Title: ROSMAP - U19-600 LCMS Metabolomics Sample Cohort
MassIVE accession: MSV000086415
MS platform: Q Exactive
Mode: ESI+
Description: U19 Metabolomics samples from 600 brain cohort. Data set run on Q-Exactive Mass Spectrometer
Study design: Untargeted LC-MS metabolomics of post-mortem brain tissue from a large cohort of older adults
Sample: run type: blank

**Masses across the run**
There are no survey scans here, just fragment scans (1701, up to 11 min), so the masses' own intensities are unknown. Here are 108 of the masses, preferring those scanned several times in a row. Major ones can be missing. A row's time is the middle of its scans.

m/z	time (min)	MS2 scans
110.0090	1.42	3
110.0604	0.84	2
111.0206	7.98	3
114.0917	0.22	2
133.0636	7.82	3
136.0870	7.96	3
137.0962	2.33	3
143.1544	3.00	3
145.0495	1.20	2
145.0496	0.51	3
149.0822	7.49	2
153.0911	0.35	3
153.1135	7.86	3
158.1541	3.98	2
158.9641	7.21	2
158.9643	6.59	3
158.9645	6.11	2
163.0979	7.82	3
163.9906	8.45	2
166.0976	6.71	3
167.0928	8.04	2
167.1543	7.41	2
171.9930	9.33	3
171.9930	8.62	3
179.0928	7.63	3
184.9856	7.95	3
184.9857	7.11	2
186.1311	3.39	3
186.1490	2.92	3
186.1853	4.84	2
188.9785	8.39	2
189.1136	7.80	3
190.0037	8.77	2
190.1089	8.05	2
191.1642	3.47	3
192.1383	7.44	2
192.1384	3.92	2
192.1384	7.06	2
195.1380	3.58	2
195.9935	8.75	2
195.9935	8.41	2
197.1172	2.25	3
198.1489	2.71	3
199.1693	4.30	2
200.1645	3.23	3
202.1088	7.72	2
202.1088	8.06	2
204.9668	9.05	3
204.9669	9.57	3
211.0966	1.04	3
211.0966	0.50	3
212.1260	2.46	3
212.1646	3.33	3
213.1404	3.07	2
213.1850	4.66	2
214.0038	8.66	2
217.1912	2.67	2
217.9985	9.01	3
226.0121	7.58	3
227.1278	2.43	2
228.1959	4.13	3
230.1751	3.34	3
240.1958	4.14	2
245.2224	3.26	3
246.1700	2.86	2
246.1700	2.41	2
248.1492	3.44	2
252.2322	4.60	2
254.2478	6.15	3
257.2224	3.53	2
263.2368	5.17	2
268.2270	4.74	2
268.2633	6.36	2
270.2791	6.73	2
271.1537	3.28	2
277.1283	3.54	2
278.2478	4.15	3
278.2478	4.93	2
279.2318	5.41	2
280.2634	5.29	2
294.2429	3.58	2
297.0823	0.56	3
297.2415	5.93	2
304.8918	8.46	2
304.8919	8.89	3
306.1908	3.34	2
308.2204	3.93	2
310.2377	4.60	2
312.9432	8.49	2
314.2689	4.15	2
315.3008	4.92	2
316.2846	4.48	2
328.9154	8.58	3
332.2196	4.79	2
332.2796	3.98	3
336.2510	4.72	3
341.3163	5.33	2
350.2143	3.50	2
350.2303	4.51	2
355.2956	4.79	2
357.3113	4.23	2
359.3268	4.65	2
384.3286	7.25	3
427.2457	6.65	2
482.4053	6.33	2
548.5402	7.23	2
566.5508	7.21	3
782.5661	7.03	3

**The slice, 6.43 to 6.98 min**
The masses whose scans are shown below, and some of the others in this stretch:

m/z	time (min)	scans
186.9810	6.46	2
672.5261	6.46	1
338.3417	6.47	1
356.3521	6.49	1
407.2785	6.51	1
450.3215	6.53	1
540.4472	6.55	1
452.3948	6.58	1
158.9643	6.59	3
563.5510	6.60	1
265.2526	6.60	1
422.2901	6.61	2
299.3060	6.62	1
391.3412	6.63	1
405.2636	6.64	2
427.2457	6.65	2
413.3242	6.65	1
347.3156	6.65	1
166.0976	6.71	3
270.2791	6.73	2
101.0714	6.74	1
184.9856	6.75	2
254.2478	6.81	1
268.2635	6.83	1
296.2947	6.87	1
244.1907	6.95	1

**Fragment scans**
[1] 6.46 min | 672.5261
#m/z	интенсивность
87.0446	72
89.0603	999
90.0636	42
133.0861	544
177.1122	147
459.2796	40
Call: Likely formula C34H70O11 ([M+NH4]+, ion C34H74NO11+). (p = 0.91).
Peak assignments:
- 87.0446 = C4H7O2+
- 89.0603 = C4H9O2+
- 133.0861 = C6H13O3+
- 177.1122 = C8H17O4+
Possible structures for C34H70O11 [M+NH4]+ (probability):
- CCCCCCCCCCCCCCOCCOCCOCCOCCOCCOCCOCCOCCOCCOCCO: 28%
- CCCCCCCCCCCCC(C)OCCOCCOCCOCCOCCOCCOCCOCCOCCOCCO (in silico): 5%
- something else: 67%

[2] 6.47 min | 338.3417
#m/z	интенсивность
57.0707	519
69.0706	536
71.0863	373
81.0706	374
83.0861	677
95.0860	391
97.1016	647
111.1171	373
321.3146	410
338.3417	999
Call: Composition C22H44NO+; not identified further. (p = 1.00).
Peak assignments:
- 57.0707 = C4H9+
- 69.0706 = C5H9+
- 71.0863 = C5H11+
- 81.0706 = C6H9+
- 83.0861 = C6H11+
- 95.0860 = C7H11+
- 97.1016 = C7H13+
- 111.1171 = C8H15+
- 338.3417 = C22H44NO+ precursor

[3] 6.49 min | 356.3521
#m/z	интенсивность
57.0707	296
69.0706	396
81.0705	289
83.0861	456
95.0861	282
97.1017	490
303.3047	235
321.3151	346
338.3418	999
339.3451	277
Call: Likely formula C22H45NO2 ([M+H]+, ion C22H46NO2+). (p = 0.92).
Peak assignments:
- 57.0707 = C4H9+
- 69.0706 = C5H9+
- 81.0705 = C6H9+
- 83.0861 = C6H11+
- 95.0861 = C7H11+
- 97.1017 = C7H13+
- 303.3047 = C22H39+ loss of 2 H2O + NH3
- 338.3418 = C22H44NO+ loss of H2O

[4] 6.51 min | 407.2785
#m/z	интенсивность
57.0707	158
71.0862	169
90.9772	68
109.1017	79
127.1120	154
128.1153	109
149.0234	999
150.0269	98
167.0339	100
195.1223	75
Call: Likely formula C24H38O5 ([M+H]+, ion C24H39O5+). (p = 0.91).
Peak assignments:
- 57.0707 = C4H9+
- 71.0862 = C5H11+
- 109.1017 = C8H13+
- 127.1120 = C8H15O+
- 149.0234 = C8H5O3+
- 167.0339 = C8H7O4+
- 195.1223 = C8H19O5+

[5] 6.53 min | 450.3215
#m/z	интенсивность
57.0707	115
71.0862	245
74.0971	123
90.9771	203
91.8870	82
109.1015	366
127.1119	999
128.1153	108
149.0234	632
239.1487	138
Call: Composition C26H44NO5+; not identified further. (p = 0.95).
Peak assignments:
- 57.0707 = C4H9+
- 71.0862 = C5H11+
- 109.1015 = C8H13+
- 127.1119 = C8H15O+
- 149.0234 = C8H5O3+

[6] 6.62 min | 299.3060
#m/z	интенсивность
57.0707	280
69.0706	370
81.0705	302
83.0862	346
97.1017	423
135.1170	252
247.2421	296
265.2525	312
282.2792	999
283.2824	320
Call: Likely formula C18H38N2O ([M+H]+, ion C18H39N2O+). (p = 0.89).
Peak assignments:
- 57.0707 = C4H9+
- 69.0706 = C5H9+
- 81.0705 = C6H9+
- 83.0862 = C6H11+
- 97.1017 = C7H13+
- 135.1170 = C10H15+
- 282.2792 = C18H36NO+ loss of NH3

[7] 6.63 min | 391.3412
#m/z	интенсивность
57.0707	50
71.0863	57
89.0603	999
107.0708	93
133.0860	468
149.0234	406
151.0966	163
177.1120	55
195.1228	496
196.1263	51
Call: Likely 2-[2-[2-(2-tetradecoxyethoxy)ethoxy]ethoxy]ethanol, CCCCCCCCCCCCCCOCCOCCOCCOCCO or a close isomer (C22H46O5, [M+H]+). (p = 0.70).
Peak assignments:
- 57.0707 = C4H9+
- 71.0863 = C5H11+
- 107.0708 = C4H11O3+
- 151.0966 = C6H15O4+
- 195.1228 = C8H19O5+

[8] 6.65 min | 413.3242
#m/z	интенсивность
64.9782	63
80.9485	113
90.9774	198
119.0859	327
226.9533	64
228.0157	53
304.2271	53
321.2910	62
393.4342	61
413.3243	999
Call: Comes out with scan 7, and together they fit one molecule, C22H46O5, as [M+H]+ there and [M+Na]+ here. That would make the ion C22H46NaO5+.

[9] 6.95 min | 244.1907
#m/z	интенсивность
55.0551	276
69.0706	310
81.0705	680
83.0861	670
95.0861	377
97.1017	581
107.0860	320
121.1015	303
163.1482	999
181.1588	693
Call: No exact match. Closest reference: Brassylic acid, O=C(O)CCCCCCCCCCCC(=O)O ([M+H]+ 245.1747), shifted by -0.9840 (+HN -O). Likely C13H25NO3, observed as [M+H]+. Most simply O replaced by NH (such as acid to amide), position undetermined. The formula is firmer than the structure.
Peak assignments:
- 55.0551 = C4H7+
- 69.0706 = C5H9+
- 81.0705 = C6H9+
- 83.0861 = C6H11+
- 95.0861 = C7H11+
- 97.1017 = C7H13+
- 107.0860 = C8H11+
- 121.1015 = C9H13+
- 163.1482 = C12H19+
- 181.1588 = C12H21O+ loss of CH5NO2

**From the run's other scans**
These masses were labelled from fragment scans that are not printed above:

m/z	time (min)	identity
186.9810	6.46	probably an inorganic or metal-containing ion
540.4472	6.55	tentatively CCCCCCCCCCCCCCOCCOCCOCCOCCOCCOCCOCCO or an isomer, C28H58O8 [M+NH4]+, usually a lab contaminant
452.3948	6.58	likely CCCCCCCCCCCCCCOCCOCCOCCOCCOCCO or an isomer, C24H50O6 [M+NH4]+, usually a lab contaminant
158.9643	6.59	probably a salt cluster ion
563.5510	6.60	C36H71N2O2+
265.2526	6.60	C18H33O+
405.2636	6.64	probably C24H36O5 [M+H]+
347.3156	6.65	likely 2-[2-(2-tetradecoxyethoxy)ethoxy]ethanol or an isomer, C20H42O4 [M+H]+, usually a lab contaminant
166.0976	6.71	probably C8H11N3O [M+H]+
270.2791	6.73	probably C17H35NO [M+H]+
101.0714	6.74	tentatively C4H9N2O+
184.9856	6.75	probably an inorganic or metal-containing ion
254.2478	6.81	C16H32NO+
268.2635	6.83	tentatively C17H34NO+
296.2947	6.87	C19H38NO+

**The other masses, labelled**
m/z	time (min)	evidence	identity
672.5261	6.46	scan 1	probably C34H70O11 [M+NH4]+, in a PEG-type series, so probably a contaminant
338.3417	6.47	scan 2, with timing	probably [M+H-H2O]+ of the molecule that gives 356.3521 (C22H45NO2)
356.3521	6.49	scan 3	probably C22H45NO2 [M+H]+
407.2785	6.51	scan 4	probably C24H38O5 [M+H]+
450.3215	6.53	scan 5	C26H44NO5+
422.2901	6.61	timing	probably [M+NH4]+ of the molecule that gives 405.2636 (C24H36O5)
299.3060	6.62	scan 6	probably C18H38N2O [M+H]+
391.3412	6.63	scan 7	likely 2-[2-[2-(2-tetradecoxyethoxy)ethoxy]ethoxy]ethanol or an isomer, C22H46O5 [M+H]+, usually a lab contaminant
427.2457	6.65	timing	probably [M+Na]+ of the molecule that gives 405.2636 (C24H36O5)
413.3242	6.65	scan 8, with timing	probably [M+Na]+ of the molecule that gives 391.3412 (C22H46O5), usually a lab contaminant
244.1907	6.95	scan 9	probably C13H25NO3 [M+H]+

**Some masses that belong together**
- At 6.49 min, 2 masses probably come from one molecule, C22H45NO2: 356.3521 [M+H]+ and 338.3417 [M+H-H2O]+.
- At 6.63 min, 2 masses probably come from one molecule, likely 2-[2-[2-(2-tetradecoxyethoxy)ethoxy]ethoxy]ethanol or an isomer (C22H46O5), usually a lab contaminant: 391.3412 [M+H]+ and 413.3242 [M+Na]+.
- At 6.64 min, 3 masses probably come from one molecule, C24H36O5: 405.2636 [M+H]+, 427.2457 [M+Na]+ and 422.2901 [M+NH4]+.